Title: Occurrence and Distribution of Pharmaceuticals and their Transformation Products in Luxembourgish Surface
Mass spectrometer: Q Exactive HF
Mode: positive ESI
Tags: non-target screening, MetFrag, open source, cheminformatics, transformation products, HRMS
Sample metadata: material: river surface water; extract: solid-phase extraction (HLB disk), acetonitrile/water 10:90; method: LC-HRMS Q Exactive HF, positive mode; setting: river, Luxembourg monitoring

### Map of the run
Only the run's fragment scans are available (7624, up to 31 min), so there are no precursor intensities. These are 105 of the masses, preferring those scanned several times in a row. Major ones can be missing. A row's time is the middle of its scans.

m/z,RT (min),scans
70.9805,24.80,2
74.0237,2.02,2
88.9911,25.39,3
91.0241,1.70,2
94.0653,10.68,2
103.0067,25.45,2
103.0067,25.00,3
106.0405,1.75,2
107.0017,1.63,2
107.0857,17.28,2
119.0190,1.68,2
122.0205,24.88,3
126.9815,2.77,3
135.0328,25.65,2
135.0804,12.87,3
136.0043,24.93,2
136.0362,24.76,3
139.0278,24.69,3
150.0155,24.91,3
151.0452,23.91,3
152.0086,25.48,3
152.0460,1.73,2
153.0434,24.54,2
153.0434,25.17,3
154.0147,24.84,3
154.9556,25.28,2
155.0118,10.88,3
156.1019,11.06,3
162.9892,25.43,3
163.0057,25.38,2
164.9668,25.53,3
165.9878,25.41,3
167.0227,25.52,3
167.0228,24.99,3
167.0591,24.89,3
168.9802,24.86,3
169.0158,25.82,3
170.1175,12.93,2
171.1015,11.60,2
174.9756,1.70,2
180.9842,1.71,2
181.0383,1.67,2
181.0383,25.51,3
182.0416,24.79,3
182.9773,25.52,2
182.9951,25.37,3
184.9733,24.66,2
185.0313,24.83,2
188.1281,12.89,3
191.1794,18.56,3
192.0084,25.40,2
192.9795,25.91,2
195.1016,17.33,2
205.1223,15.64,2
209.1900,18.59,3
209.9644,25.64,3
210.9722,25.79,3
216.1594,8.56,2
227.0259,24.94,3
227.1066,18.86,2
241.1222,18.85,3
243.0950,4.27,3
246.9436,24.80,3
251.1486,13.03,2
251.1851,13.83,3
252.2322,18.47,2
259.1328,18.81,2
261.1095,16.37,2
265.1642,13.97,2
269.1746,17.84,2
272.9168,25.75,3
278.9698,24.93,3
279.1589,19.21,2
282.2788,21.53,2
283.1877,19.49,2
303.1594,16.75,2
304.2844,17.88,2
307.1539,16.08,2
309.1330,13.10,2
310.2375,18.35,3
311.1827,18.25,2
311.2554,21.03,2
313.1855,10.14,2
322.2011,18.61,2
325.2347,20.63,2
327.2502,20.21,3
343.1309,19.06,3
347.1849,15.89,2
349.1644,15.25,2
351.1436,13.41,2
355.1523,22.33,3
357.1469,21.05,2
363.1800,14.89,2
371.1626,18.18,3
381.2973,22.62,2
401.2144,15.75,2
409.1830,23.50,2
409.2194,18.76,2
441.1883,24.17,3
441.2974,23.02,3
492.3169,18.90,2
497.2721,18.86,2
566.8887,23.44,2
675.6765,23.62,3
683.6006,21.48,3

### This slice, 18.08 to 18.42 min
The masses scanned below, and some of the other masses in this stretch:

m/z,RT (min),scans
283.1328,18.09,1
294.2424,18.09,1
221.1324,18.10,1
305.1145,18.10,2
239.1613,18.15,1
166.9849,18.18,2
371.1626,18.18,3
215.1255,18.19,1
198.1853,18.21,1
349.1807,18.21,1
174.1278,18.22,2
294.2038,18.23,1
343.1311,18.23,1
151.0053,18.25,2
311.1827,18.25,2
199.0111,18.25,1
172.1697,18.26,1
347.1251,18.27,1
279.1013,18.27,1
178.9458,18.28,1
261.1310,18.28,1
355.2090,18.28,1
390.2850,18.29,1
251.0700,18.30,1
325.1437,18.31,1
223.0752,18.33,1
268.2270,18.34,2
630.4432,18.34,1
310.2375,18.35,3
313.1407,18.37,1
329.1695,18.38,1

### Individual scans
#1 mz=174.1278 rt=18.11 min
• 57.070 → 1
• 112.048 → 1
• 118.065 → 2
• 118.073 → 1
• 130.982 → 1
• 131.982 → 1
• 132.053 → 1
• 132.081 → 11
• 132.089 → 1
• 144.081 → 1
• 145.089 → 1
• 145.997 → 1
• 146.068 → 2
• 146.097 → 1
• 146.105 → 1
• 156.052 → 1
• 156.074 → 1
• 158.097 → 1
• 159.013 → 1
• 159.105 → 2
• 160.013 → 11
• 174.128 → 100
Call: Likely formula C12H15N ([M+H]+, ion C12H16N+).

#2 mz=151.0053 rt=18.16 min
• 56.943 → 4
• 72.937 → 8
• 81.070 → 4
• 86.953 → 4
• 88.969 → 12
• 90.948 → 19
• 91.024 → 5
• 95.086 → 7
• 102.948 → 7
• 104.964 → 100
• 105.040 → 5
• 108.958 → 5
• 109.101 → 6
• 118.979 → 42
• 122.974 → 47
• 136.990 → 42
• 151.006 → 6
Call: Likely inorganic or metal-containing ion.

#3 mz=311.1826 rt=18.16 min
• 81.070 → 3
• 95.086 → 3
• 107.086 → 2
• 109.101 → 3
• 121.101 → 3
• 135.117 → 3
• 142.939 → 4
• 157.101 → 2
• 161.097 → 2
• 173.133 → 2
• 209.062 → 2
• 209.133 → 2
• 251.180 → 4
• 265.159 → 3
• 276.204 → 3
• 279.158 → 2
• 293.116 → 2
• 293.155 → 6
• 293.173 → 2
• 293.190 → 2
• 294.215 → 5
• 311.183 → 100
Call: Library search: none. No formula scored well. Neutral losses: H2O to 293.173, CH4O to 279.158. Small ions: 173.133 C13H17+, 157.101 C12H13+, 135.117 C10H15+, 121.101 C9H13+, 109.101 C8H13+, 107.086 C8H11+, 95.086 C7H11+, 81.070 C6H9+.

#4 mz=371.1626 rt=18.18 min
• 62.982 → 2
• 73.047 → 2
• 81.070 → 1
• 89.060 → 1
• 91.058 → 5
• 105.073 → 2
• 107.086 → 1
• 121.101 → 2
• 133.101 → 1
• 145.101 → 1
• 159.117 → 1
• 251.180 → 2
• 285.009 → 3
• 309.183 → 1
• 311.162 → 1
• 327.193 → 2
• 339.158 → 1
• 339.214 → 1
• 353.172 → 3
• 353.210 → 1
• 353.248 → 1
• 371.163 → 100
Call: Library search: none. No formula scored well. Small ions: 159.117 C12H15+, 145.101 C11H13+, 133.101 C10H13+, 121.101 C9H13+, 107.086 C8H11+, 89.060 C4H9O2+, 81.070 C6H9+. Often a marker: 89.060 (polyethylene glycol unit); isomers are possible.

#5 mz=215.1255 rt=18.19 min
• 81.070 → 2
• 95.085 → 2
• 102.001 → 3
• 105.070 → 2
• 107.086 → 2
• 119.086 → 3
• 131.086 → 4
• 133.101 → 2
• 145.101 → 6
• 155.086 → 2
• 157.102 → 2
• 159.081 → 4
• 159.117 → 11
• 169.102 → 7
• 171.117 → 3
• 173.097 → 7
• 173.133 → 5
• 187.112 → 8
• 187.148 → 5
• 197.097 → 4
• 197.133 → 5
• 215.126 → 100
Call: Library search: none. No formula scored well.

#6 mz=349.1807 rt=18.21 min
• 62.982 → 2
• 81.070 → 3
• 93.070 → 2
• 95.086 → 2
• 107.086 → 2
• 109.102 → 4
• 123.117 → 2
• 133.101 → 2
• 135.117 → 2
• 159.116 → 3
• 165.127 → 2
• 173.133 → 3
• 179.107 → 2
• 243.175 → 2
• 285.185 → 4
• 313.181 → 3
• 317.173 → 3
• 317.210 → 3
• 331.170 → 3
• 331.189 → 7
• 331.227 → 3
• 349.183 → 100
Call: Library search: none. No formula scored well. Neutral losses: H2O to 331.170. Small ions: 173.133 C13H17+, 165.127 C11H17O+, 135.117 C10H15+, 133.101 C10H13+, 123.117 C9H15+, 109.102 C8H13+, 107.086 C8H11+, 95.086 C7H11+, 93.070 C7H9+, 81.070 C6H9+.

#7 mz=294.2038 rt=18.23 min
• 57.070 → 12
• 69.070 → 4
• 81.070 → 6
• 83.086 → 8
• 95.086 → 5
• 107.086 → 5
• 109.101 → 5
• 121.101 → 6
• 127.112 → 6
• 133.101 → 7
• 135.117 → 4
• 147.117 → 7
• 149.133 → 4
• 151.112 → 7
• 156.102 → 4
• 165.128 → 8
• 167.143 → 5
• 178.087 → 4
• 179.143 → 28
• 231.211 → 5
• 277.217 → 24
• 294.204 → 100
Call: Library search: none. No formula scored well. Small ions: 167.143 C11H19O+, 156.102 C8H14NO2+, 127.112 C8H15O+, 109.101 C8H13+, 95.086 C7H11+, 83.086 C6H11+, 81.070 C6H9+, 69.070 C5H9+, 57.070 C4H9+.

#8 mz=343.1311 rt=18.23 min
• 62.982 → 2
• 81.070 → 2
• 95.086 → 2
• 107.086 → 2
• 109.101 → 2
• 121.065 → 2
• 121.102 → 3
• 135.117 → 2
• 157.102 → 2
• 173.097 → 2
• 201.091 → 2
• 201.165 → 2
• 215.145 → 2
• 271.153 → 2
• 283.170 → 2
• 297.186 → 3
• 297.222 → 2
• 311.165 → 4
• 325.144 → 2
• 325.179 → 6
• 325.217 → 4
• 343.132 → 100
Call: Tentative composition C21H20NaO3+. Another ion of the same compound would help confirm this.

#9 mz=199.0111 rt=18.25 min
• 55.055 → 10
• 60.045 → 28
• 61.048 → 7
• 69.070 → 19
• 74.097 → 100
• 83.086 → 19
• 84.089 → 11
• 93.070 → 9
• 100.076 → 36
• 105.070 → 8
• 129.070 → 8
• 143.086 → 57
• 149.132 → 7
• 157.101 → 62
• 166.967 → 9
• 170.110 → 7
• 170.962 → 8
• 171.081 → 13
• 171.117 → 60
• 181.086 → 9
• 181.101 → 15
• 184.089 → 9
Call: Likely nickel adduct ion: NiC4H13O5+. This scan alone may not settle the call.

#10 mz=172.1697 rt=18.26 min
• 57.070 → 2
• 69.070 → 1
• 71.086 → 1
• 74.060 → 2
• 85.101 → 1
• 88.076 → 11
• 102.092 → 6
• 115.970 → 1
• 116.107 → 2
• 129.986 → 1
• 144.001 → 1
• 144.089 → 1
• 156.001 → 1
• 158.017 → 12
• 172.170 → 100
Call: Ion formula C10H22NO+; adduct and structure open.
Peak assignments: 172.170: precursor | 116.107: C6H14NO+ (loss of C4H8) | 102.092: C5H12NO+ (loss of C5H10) | 88.076: C4H10NO+ (loss of C6H12) | 85.101: C6H13+ (loss of C4H9NO) | 74.060: C3H8NO+ (loss of C7H14) | 71.086: C5H11+ | 69.070: C5H9+ | 57.070: C4H9+

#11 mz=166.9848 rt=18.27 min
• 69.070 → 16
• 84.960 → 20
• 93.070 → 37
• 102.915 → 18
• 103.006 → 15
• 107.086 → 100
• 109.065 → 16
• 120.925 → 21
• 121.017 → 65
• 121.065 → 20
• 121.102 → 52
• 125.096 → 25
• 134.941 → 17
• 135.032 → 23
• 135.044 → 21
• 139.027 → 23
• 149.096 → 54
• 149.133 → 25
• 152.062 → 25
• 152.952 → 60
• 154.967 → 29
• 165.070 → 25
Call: Likely inorganic or metal-containing ion. This scan alone may not settle the call.

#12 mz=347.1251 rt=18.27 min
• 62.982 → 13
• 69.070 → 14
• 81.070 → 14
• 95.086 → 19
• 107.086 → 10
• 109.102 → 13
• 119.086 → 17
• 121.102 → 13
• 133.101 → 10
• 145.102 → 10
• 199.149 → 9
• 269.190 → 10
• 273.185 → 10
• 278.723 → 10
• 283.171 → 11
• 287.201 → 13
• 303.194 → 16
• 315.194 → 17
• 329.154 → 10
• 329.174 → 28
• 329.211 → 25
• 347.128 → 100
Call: Ion formula C20H20NaO4+; adduct and structure open. Another ion of the same compound would help confirm this.

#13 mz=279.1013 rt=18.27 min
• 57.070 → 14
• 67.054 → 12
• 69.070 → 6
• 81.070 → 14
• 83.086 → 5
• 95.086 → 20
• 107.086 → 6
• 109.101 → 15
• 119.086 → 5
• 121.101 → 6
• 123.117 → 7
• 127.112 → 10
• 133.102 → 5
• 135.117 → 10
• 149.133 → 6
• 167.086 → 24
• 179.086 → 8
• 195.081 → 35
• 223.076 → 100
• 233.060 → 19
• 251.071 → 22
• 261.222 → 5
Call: Likely formula C18H14O3 ([M+H]+, ion C18H15O3+).
Peak assignments: 251.071: C16H11O3+ (loss of C2H4) | 233.060: C16H9O2+ (loss of C2H6O) | 223.076: C15H11O2+ (loss of C3H4O) | 195.081: C14H11O+ (loss of C4H4O2) | 179.086: C14H11+ | 167.086: C13H11+ | 81.070: C6H9+ | 67.054: C5H7+
Ranked candidates: 2-ethoxy-3-phenylnaphthalene-1,4-dione, CCOC1=C(c2ccccc2)C(=O)c2ccccc2C1=O as [M+H]+, p=49% | 2-ethoxy-6-phenylnaphthalene-1,4-dione, CCOC1=CC(=O)c2cc(-c3ccccc3)ccc2C1=O as [M+H]+, p=7% | ethyl 2-[3-(2-hydroxyphenyl)prop-2-enoyl]benzoate, CCOC(=O)c1ccccc1C(=O)C=Cc1ccccc1O as [M+H-H2O]+, p=4% | CCOC1=C(c2ccccc2)C(=O)C(=O)c2ccccc21 as [M+H]+ (in silico), p=3% | not listed, p=37%

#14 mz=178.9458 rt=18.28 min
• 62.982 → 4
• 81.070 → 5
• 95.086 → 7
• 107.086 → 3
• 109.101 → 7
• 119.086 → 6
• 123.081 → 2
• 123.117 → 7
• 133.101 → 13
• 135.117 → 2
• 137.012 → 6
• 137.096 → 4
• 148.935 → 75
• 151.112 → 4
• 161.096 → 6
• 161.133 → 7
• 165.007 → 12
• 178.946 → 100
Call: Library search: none. No formula scored well. Neutral losses: CH2O to 148.935.

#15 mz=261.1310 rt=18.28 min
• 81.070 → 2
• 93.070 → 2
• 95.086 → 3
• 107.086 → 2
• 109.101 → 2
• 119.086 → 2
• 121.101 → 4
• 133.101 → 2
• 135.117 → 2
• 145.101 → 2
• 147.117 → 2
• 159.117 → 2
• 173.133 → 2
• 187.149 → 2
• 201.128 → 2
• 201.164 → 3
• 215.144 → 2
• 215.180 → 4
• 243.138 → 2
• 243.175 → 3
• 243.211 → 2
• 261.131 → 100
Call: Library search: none. No formula scored well. Small ions: 173.133 C13H17+, 159.117 C12H15+, 147.117 C11H15+, 145.101 C11H13+, 135.117 C10H15+, 133.101 C10H13+, 121.101 C9H13+, 119.086 C9H11+, 109.101 C8H13+, 107.086 C8H11+, 95.086 C7H11+, 93.070 C7H9+, 81.070 C6H9+.

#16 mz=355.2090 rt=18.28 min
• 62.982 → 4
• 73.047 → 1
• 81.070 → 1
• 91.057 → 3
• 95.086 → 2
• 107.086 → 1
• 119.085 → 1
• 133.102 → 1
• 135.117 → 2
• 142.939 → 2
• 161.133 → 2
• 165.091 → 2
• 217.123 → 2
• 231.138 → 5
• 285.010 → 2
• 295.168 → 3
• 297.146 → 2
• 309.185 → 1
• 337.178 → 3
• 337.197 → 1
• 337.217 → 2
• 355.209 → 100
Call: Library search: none. No formula scored well. Small ions: 161.133 C12H17+, 135.117 C10H15+, 133.102 C10H13+, 119.085 C9H11+, 107.086 C8H11+, 95.086 C7H11+, 81.070 C6H9+.

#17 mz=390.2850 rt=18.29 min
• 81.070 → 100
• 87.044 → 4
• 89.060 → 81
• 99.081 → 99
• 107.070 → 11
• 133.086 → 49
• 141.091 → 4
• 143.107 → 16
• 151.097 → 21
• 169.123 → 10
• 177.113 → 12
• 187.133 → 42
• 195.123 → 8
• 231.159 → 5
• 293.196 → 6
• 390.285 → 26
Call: Tentatively 2,5,8,15,18,21-hexaoxatricyclo[20.4.0.09,14]hexacosane, C1CCC2OCCOCCOC3CCCCC3OCCOCCOC2C1 (C20H36O6, [M+NH4]+).
Peak assignments: 390.285: precursor | 293.196: C14H29O6+ (loss of C6H11N) | 231.159: C12H23O4+ | 195.123: C8H19O5+ | 187.133: C10H19O3+ | 177.113: C8H17O4+ | 169.123: C10H17O2+ | 151.097: C6H15O4+ | 143.107: C8H15O2+ | 133.086: C6H13O3+ | 107.070: C4H11O3+ | 99.081: C6H11O+ | 89.060: C4H9O2+ | 81.070: C6H9+
Ranked candidates for C20H36O6 [M+NH4]+: 2,5,8,15,18,21-hexaoxatricyclo[20.4.0.09,14]hexacosane, C1CCC2OCCOCCOC3CCCCC3OCCOCCOC2C1, p=53% | 2,5,8,14,17,20-hexaoxatricyclo[19.3.1.19,13]hexacosane, C1CC2CC(C1)OCCOCCOC1CCCC(C1)OCCOCCO2, p=8% | not listed, p=39%

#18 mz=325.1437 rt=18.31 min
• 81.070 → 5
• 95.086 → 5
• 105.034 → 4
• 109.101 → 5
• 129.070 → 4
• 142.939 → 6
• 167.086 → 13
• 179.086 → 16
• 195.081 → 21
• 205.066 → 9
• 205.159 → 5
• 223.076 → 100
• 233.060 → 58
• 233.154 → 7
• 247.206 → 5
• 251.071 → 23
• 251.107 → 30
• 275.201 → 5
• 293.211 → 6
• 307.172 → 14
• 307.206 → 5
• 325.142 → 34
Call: Likely formula C20H20O4 ([M+H]+, ion C20H21O4+).
Peak assignments: 325.142: precursor | 251.107: C17H15O2+ (loss of C3H6O2) | 251.071: C16H11O3+ (loss of C4H10O) | 223.076: C15H11O2+ | 205.066: C15H9O+ | 195.081: C14H11O+ | 179.086: C14H11+ | 167.086: C13H11+ | 129.070: C10H9+ | 109.101: C8H13+ | 105.034: C7H5O+ | 95.086: C7H11+ | 81.070: C6H9+

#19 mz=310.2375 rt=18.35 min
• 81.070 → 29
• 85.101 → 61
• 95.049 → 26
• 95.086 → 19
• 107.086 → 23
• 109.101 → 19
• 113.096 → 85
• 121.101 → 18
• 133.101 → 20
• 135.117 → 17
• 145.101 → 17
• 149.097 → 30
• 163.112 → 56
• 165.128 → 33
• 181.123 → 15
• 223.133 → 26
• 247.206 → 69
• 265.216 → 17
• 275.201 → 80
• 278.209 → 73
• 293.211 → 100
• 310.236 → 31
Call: Ion formula C18H32NO3+; adduct and structure open.
Peak assignments: 310.236: precursor | 293.211: C18H29O3+ (loss of NH3) | 275.201: C18H27O2+ (loss of H2O + NH3) | 265.216: C17H29O2+ (loss of CH3NO) | 247.206: C17H27O+ (loss of CH5NO2) | 223.133: C13H19O3+ (loss of C5H13N) | 181.123: C11H17O2+ | 165.128: C11H17O+ | 163.112: C11H15O+ | 149.097: C10H13O+ | 145.101: C11H13+ | 135.117: C10H15+ | 133.101: C10H13+ | 121.101: C9H13+ | 113.096: C7H13O+ | 109.101: C8H13+ | 107.086: C8H11+ | 95.086: C7H11+ | 95.049: C6H7O+ | 85.101: C6H13+ | 81.070: C6H9+

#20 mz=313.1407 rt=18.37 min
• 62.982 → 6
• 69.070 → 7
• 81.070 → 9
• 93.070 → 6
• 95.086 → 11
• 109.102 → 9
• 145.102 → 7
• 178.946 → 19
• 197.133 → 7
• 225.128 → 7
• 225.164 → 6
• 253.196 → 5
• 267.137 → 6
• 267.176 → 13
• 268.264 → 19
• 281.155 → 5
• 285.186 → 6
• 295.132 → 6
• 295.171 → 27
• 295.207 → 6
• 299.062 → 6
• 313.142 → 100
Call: Ion formula C17H22NaO4+; adduct and structure open. Another ion of the same compound would help confirm this.
Peak assignments: 313.142: precursor | 295.132: C17H20NaO3+ (loss of H2O) | 225.128: C16H17O+ | 197.133: C15H17+ | 145.102: C11H13+ | 109.102: C8H13+ | 95.086: C7H11+ | 93.070: C7H9+ | 81.070: C6H9+ | 69.070: C5H9+

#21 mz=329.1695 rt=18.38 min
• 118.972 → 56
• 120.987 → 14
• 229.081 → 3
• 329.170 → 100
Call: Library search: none. Ranked ion formulas (unconfirmed): C17H30O2PS+, score 0.24.

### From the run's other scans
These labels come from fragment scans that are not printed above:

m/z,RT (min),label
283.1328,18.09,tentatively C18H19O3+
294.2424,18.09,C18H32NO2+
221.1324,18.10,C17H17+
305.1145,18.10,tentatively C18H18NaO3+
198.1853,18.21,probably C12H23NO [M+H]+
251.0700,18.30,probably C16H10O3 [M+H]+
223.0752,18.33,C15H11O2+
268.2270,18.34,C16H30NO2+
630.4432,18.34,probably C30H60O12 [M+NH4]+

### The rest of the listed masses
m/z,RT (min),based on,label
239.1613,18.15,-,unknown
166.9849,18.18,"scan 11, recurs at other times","probably an inorganic or metal-containing ion (perhaps background, or a peak's tail)"
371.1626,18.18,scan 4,unknown
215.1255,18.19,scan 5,unknown
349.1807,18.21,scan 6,unknown
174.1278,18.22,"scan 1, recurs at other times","probably C12H15N [M+H]+ (perhaps background, or a peak's tail)"
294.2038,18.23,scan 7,unknown
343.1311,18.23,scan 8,tentatively C21H20NaO3+
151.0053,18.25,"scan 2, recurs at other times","probably an inorganic or metal-containing ion (perhaps background, or a peak's tail)"
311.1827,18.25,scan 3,unknown
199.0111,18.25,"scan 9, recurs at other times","probably a nickel adduct ion (perhaps background, or a peak's tail)"
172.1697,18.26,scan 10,C10H22NO+
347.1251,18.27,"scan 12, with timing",probably [M+Na]+ of the molecule that gives 325.1437 (C20H20O4)
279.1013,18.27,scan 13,probably C18H14O3 [M+H]+
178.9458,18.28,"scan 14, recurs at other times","unknown (perhaps background, or a peak's tail)"
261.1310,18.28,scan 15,unknown
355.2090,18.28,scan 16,unknown
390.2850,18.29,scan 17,"tentatively 2,5,8,15,18,21-hexaoxatricyclo[20.4.0.09,14]hexacosane, C20H36O6 [M+NH4]+"
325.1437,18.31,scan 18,probably C20H20O4 [M+H]+
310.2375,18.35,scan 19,C18H32NO3+
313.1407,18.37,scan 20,probably C17H22NaO4+
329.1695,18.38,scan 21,unknown

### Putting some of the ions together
- At 18.31 min, 2 masses probably come from one molecule, C20H20O4: 325.1437 [M+H]+ and 347.1251 [M+Na]+.